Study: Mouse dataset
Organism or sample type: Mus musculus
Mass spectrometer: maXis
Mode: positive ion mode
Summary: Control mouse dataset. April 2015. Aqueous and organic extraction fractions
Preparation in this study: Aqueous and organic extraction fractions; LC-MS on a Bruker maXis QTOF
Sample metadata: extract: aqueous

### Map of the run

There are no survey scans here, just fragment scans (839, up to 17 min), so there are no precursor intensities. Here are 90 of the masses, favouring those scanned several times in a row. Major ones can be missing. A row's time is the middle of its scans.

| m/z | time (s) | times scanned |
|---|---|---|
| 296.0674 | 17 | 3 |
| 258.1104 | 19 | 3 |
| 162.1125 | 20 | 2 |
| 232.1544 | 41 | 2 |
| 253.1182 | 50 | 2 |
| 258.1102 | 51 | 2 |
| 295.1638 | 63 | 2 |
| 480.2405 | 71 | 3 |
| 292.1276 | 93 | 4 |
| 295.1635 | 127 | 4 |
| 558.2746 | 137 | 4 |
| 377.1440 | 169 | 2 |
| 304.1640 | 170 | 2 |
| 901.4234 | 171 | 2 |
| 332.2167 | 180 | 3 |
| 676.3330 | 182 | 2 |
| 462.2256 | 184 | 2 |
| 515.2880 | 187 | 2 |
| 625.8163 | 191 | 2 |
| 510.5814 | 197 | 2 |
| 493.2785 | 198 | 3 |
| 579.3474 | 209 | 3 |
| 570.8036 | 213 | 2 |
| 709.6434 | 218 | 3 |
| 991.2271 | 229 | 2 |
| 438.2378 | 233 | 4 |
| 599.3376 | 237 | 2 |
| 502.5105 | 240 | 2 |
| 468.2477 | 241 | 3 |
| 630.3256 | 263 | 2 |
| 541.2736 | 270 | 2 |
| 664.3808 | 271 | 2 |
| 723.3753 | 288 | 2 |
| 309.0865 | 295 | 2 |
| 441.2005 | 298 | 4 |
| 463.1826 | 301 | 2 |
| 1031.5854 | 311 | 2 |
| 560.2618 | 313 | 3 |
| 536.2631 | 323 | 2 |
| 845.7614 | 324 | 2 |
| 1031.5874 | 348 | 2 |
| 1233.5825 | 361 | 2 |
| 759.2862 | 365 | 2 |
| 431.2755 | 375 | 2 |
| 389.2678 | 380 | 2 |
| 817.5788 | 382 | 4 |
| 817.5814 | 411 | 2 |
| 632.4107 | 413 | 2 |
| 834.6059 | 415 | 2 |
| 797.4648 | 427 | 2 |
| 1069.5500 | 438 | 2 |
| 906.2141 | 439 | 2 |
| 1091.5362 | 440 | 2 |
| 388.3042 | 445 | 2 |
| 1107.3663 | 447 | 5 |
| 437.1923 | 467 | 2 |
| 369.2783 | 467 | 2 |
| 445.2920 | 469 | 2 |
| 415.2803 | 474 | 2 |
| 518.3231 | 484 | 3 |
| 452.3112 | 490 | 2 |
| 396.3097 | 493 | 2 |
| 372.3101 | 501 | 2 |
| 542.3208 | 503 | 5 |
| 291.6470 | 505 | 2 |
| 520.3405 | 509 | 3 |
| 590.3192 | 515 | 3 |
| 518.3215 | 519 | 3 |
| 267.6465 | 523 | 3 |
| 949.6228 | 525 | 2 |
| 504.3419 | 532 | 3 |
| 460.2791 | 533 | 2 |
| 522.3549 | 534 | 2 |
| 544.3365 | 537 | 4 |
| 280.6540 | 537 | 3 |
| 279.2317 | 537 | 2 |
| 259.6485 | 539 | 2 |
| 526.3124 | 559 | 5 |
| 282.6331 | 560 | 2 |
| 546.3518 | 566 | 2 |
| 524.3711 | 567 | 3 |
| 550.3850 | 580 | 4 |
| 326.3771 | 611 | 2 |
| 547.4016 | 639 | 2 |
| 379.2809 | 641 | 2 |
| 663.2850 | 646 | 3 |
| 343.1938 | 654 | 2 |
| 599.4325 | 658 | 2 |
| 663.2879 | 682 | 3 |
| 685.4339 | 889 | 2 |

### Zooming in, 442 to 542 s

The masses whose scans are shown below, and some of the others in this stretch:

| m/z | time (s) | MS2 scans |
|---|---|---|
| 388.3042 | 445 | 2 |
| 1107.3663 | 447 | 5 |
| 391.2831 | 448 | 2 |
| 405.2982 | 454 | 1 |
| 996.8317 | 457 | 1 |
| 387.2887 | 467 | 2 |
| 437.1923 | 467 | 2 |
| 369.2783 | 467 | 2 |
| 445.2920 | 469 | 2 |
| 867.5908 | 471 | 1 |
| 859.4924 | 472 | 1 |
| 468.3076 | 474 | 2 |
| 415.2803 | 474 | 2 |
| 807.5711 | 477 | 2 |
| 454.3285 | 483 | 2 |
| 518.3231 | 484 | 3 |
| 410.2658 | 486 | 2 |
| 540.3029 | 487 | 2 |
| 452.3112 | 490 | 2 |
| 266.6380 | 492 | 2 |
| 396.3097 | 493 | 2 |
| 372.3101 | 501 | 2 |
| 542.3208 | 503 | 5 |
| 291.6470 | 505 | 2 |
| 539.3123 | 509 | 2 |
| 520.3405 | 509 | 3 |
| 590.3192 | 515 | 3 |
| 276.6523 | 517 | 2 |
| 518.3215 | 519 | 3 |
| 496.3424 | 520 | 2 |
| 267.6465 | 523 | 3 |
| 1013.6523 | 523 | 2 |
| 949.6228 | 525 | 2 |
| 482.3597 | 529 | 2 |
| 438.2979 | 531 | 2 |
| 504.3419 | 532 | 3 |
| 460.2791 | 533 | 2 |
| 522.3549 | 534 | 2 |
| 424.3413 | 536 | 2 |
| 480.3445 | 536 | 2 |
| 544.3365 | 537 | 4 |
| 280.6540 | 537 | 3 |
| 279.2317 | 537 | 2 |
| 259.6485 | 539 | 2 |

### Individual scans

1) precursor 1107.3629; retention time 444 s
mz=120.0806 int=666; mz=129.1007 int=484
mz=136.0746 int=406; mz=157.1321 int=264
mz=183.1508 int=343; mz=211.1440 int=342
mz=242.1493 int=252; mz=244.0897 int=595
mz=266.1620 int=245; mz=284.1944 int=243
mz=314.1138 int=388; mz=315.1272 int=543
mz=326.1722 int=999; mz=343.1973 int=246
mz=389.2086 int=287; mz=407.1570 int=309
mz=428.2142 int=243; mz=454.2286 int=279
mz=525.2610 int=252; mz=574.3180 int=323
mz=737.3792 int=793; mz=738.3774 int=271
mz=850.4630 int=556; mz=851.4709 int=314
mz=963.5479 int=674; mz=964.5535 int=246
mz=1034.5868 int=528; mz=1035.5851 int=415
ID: By mass alone: 120.0806 C8H10N+. Possible markers: 120.0806 (phenylalanine immonium). No confident formula. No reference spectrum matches.

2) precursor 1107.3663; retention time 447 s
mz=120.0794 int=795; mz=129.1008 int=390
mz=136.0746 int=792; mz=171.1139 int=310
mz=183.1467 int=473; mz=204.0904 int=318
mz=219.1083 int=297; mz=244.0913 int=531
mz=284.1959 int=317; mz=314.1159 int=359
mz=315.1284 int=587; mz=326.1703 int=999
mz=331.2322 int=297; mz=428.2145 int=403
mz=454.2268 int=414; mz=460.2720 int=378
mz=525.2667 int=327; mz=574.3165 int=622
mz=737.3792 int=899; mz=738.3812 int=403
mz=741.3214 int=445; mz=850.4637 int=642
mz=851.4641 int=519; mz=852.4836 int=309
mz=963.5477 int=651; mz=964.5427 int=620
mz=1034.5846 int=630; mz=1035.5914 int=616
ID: By mass alone: 120.0794 C8H10N+. Possible markers: 120.0794 (phenylalanine immonium). No confident formula. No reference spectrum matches.

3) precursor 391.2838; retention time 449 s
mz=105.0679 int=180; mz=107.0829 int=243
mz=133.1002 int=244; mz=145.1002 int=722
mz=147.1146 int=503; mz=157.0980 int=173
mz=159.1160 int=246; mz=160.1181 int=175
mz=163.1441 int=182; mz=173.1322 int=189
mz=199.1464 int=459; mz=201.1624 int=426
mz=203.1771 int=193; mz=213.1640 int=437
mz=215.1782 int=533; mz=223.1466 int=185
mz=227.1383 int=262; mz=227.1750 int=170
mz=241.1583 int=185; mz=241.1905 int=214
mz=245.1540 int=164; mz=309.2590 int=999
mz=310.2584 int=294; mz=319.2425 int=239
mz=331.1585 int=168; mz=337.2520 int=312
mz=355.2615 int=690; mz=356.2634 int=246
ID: Ion formula C24H39O4+; adduct and structure open. A better scan would help confirm this.

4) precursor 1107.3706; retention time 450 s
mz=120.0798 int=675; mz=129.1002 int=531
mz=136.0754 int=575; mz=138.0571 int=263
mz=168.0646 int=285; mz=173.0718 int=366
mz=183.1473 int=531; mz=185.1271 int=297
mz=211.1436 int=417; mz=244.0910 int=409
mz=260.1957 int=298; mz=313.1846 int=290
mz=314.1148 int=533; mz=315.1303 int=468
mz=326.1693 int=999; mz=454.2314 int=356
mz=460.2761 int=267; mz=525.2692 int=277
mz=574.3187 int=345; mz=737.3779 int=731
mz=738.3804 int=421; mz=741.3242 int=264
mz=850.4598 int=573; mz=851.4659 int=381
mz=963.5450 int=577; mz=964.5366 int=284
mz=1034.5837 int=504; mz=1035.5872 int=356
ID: By mass alone: 136.0754 C8H10NO+, 120.0798 C8H10N+. Possible markers: 136.0754 (tyrosine immonium), 120.0798 (phenylalanine immonium). No confident formula. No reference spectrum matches.

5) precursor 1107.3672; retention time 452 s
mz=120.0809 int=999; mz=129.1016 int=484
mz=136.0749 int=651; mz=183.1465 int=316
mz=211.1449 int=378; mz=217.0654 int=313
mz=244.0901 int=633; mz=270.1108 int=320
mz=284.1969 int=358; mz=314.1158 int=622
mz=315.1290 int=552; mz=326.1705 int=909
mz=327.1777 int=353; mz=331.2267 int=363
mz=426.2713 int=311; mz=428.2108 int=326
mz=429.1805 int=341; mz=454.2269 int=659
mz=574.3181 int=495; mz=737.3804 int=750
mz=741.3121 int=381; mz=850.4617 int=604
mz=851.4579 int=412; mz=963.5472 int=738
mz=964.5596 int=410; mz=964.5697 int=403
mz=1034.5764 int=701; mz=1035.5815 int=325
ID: By mass alone: 120.0809 C8H10N+. Possible markers: 120.0809 (phenylalanine immonium). No confident formula. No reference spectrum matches.

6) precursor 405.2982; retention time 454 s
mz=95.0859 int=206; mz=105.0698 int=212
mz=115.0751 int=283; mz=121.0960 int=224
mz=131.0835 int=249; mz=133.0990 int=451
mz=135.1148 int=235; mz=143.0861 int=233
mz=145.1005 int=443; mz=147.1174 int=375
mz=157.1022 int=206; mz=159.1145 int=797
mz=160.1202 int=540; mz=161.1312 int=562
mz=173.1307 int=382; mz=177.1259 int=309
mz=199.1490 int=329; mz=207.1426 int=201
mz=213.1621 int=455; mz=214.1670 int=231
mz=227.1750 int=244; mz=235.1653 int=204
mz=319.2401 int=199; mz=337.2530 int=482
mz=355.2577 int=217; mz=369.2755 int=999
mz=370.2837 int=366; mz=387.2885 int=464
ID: Mass differences fit 2 H2O to 369.2755. By mass alone: 173.1307 C13H17+, 161.1312 C12H17+, 145.1005 C11H13+, 121.0960 C4H13N2O2+, 115.0751 C6H11O2+, 105.0698 C8H9+, 95.0859 C7H11+. No confident formula. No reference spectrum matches.

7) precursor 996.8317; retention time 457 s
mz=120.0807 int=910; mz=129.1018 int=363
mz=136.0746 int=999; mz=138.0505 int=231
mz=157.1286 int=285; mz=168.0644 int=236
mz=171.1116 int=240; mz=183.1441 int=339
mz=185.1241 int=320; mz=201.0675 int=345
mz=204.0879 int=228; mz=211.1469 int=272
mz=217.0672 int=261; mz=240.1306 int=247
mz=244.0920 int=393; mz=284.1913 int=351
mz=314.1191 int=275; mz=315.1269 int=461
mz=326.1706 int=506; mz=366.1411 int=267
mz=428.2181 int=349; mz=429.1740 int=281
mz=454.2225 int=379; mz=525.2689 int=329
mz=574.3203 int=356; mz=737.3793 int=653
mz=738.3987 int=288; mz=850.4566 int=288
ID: By mass alone: 120.0807 C8H10N+. Possible markers: 120.0807 (phenylalanine immonium). No confident formula. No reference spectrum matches.

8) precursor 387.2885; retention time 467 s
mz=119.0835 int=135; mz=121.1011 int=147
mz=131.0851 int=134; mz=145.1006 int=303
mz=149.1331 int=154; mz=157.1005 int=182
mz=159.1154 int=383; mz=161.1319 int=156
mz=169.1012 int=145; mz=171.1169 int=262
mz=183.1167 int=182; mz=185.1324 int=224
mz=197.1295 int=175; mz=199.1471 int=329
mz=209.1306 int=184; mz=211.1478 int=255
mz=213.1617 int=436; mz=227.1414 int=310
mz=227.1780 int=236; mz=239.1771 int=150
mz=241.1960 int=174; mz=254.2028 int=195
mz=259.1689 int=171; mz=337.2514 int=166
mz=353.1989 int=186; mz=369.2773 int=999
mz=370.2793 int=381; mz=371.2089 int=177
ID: Ion formula C25H39O3+; adduct and structure open. Confidence 1.00. Likely class: Steroids and steroid derivatives.
Assigned peaks: 121.1011 C9H13+; 131.0851 C10H11+; 145.1006 C11H13+; 157.1005 C12H13+; 159.1154 C12H15+; 161.1319 C12H17+; 169.1012 C13H13+; 171.1169 C13H15+; 183.1167 C14H15+; 185.1324 C14H17+; 199.1471 C15H19+ (C10H20O3 lost); 209.1306 C16H17+; 211.1478 C16H19+ (C9H20O3 lost); 213.1617 C16H21+ (C9H18O3 lost); 227.1414 C16H19O+ (C9H20O2 lost); 227.1780 C17H23+ (C8H16O3 lost); 239.1771 C18H23+ (C7H16O3 lost); 254.2028 C19H26+•; 259.1689 C17H23O2+ (C8H16O lost); 337.2514 C24H33O+; 369.2773 C25H37O2+ (H2O lost)

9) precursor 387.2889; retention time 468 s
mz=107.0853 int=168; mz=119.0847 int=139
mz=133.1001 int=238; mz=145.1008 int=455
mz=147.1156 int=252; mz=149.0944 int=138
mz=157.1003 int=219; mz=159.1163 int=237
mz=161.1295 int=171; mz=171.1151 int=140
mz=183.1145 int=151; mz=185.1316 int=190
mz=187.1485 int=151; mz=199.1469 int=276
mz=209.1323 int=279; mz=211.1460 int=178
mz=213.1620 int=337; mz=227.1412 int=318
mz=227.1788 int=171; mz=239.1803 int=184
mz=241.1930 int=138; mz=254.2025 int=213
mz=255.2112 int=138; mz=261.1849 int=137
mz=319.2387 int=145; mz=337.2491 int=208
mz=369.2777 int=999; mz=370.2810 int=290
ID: Ion formula C25H39O3+; adduct and structure open. Confidence 1.00. Likely class: Steroids and steroid derivatives.
Assigned peaks: 107.0853 C8H11+; 119.0847 C9H11+; 133.1001 C10H13+; 145.1008 C11H13+; 147.1156 C11H15+; 149.0944 C10H13O+; 157.1003 C12H13+; 159.1163 C12H15+; 171.1151 C13H15+; 185.1316 C14H17+; 199.1469 C15H19+ (C10H20O3 lost); 209.1323 C16H17+; 211.1460 C16H19+ (C9H20O3 lost); 213.1620 C16H21+ (C9H18O3 lost); 227.1412 C16H19O+ (C9H20O2 lost); 227.1788 C17H23+ (C8H16O3 lost); 241.1930 C18H25+ (C7H14O3 lost); 254.2025 C19H26+•; 261.1849 C17H25O2+ (C8H14O lost); 319.2387 C24H31+; 337.2491 C24H33O+; 369.2777 C25H37O2+ (H2O lost)

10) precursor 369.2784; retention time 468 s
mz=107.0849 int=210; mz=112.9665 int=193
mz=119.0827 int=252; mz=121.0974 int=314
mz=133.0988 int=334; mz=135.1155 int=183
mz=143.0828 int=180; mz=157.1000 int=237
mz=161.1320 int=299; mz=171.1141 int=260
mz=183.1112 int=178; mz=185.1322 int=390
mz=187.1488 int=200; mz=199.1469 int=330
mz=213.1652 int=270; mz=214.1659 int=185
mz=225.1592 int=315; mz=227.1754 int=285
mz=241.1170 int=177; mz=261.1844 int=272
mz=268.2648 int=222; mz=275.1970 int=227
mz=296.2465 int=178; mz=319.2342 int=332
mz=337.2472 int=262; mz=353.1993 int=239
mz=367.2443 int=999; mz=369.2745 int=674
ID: Ion formula C25H37O2+; adduct and structure open. Much of the strong signal is not assigned to this ion.

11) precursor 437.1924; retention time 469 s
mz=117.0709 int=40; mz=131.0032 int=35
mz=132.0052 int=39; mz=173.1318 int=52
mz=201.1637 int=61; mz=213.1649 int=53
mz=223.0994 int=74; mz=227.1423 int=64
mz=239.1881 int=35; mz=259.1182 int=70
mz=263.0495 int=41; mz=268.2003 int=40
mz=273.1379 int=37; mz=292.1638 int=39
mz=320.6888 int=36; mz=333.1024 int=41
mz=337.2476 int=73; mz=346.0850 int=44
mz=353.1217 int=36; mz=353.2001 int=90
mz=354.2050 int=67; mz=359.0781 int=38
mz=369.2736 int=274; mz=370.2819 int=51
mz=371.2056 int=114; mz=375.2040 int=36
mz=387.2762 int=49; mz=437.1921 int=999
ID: Tentative composition C24H30NaO6+. Another ion of the same compound would help confirm this.

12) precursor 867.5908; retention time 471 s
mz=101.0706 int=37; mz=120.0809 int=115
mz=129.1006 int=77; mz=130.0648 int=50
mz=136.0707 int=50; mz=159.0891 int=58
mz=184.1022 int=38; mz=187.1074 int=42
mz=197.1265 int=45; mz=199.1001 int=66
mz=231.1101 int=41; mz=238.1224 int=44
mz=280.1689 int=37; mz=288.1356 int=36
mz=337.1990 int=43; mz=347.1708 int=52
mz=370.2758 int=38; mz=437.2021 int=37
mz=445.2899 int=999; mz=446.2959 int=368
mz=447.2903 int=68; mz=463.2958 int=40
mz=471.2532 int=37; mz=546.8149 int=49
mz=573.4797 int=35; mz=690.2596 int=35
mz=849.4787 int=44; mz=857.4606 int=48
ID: By mass alone: 120.0809 C8H10N+. No confident formula. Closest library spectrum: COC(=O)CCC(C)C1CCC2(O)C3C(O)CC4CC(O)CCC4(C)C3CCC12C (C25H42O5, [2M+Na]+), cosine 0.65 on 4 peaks; too weak to name it.

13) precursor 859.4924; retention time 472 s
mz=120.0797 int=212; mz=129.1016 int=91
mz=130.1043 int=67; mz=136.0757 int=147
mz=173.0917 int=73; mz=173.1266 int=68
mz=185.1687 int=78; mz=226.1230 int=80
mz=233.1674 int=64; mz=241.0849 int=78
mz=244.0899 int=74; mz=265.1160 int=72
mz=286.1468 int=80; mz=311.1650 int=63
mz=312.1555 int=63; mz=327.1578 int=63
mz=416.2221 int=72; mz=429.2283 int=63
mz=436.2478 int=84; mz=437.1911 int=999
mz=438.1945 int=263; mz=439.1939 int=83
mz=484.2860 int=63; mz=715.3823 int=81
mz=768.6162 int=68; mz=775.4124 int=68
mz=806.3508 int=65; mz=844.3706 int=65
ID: By mass alone: 136.0757 C8H10NO+, 120.0797 C8H10N+. Possible markers: 120.0797 (phenylalanine immonium). No confident formula. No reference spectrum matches.

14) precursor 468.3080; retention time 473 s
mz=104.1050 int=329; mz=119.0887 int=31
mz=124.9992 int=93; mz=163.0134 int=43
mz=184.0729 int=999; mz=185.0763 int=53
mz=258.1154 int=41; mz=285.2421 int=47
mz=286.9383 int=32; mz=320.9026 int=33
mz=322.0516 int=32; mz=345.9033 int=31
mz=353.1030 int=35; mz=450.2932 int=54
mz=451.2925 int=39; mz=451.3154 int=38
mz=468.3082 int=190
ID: lysophosphatidylcholine; LPC 14:0; C22H46NO7P; [M+H]+.
Assigned peaks: 124.9992 C2H6O4P+; 184.0729 C5H15NO4P+; 285.2421 C17H33O3+ (C5H14NO4P lost); 450.2932 C22H45NO6P+ (H2O lost); 468.3082 precursor

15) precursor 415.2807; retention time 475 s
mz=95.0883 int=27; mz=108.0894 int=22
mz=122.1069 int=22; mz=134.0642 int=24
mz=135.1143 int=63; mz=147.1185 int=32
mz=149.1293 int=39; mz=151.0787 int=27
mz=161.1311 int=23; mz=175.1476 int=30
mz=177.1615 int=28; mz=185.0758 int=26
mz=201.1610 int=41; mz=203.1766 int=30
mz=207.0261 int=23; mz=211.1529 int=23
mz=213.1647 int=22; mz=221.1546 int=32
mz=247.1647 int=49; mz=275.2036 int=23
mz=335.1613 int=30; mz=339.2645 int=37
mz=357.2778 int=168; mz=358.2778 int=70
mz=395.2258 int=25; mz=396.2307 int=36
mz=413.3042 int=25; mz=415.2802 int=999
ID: [M+Na]+ of C24H40O4; a weak lead is Deoxycholic acid, CC(CCC(=O)O)C1CCC2C3CCC4CC(O)CCC4(C)C3CC(O)C12C or something close to it.

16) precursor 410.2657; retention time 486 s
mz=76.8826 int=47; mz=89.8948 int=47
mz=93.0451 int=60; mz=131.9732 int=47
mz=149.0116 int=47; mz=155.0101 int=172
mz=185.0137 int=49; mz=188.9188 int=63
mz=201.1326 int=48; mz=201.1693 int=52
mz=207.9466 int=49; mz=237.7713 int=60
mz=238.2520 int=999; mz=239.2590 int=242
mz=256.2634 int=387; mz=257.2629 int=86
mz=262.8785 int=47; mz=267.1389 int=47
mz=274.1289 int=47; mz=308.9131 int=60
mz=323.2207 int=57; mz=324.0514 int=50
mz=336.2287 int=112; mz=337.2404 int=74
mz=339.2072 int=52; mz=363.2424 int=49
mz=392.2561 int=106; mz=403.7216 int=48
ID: Tentative composition C19H41NO6P+. Confidence 0.83.
Assigned peaks: 155.0101 C3H8O5P+; 238.2520 C16H32N+ (C3H9O6P lost); 256.2634 C16H34NO+ (C3H7O5P lost); 336.2287 C16H35NO4P+ (C3H6O2 lost); 339.2072 C19H32O3P+; 392.2561 C19H39NO5P+ (H2O lost)

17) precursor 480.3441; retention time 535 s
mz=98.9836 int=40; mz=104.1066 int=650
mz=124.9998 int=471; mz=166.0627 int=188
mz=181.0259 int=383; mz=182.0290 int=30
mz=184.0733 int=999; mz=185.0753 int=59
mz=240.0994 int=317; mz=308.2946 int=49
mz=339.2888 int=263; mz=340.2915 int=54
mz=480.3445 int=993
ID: C24H51NO6P+; most likely C24H50NO6P as [M+H]+. No structure assigned. Confidence 0.97. Likely class: Glycerophospholipids.
Assigned peaks: 98.9836 H4O4P+; 104.1066 C5H14NO+; 124.9998 C2H6O4P+; 166.0627 C5H13NO3P+; 181.0259 C5H10O5P+; 184.0733 C5H15NO4P+; 308.2946 C20H38NO+; 339.2888 C21H39O3+; 480.3445 precursor

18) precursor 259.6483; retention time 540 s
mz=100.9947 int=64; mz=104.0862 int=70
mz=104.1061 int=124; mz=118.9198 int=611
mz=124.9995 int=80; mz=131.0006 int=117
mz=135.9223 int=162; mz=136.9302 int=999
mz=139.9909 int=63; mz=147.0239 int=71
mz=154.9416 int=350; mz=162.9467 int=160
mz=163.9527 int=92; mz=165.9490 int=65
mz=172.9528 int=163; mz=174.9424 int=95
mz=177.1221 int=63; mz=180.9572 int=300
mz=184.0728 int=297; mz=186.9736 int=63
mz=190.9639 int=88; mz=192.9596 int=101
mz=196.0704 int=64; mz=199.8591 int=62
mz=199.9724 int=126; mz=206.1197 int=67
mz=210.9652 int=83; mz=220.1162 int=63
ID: Likely inorganic or metal-containing ion. Confidence 0.80.

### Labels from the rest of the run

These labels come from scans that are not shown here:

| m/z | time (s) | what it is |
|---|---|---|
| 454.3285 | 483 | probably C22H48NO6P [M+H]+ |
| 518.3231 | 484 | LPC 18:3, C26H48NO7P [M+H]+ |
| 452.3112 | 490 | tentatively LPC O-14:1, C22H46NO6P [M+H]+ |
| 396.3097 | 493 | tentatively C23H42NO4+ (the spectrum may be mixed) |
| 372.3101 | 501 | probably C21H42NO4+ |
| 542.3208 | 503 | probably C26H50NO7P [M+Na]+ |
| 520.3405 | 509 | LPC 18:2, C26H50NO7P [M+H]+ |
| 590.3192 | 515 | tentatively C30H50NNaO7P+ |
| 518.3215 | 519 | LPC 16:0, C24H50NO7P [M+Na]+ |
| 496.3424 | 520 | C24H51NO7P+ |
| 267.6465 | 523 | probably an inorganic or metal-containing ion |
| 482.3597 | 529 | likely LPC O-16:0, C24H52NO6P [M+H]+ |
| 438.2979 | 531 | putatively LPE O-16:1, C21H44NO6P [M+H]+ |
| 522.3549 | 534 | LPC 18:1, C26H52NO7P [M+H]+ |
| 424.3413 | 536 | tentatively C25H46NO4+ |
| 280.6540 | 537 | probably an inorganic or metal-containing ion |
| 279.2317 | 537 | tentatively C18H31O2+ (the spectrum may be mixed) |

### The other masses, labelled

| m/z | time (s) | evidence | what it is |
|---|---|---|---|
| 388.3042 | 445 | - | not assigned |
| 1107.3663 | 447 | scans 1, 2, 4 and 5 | not assigned |
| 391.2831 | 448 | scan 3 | probably C24H39O4+ |
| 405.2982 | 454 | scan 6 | not assigned |
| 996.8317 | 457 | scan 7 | not assigned |
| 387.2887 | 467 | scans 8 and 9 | C25H39O3+ |
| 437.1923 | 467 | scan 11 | tentatively C24H30NaO6+ |
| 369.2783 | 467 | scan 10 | probably C25H37O2+ (the spectrum may be mixed) |
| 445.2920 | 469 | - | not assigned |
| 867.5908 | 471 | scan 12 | not assigned |
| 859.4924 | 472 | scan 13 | not assigned |
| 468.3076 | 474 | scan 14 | LPC 14:0, C22H46NO7P [M+H]+ |
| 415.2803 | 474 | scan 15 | tentatively Deoxycholic acid or an isomer, C24H40O4 [M+Na]+ |
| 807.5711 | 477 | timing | probably [2M+Na]+ of the molecule that gives 415.2803 (tentatively Deoxycholic acid or an isomer) |
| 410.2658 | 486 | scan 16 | tentatively C19H41NO6P+ |
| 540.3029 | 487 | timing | probably [M+Na]+ of the molecule that gives 518.3231 (LPC 18:3) |
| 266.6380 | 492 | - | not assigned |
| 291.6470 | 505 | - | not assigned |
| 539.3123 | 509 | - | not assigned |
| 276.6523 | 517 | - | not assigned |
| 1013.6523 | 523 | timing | probably [2M+Na]+ of the molecule that gives 518.3215 (LPC 16:0) |
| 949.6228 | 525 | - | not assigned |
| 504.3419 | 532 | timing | probably [M+Na]+ of the molecule that gives 482.3597 (likely LPC O-16:0) |
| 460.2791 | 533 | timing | probably [M+Na]+ of the molecule that gives 438.2979 (putatively LPE O-16:1) |
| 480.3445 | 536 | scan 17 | probably C24H50NO6P [M+H]+ |
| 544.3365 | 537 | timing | probably [M+Na]+ of the molecule that gives 522.3549 (LPC 18:1) |
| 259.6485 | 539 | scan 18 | probably an inorganic or metal-containing ion |

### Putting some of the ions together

- At 474 s, 2 masses probably come from one molecule, tentatively Deoxycholic acid or an isomer (C24H40O4): 415.2803 [M+Na]+ and 807.5711 [2M+Na]+.
- At 484 s, 2 masses probably come from one molecule, LPC 18:3 (C26H48NO7P): 518.3231 [M+H]+ and 540.3029 [M+Na]+.
- At 519 s, 2 masses probably come from one molecule, LPC 16:0 (C24H50NO7P): 518.3215 [M+Na]+ and 1013.6523 [2M+Na]+.
- At 529 s, 2 masses probably come from one molecule, likely LPC O-16:0 (C24H52NO6P): 482.3597 [M+H]+ and 504.3419 [M+Na]+.
- At 531 s, 2 masses probably come from one molecule, putatively LPE O-16:1 (C21H44NO6P): 438.2979 [M+H]+ and 460.2791 [M+Na]+.
- At 534 s, 2 masses probably come from one molecule, LPC 18:1 (C26H52NO7P): 522.3549 [M+H]+ and 544.3365 [M+Na]+.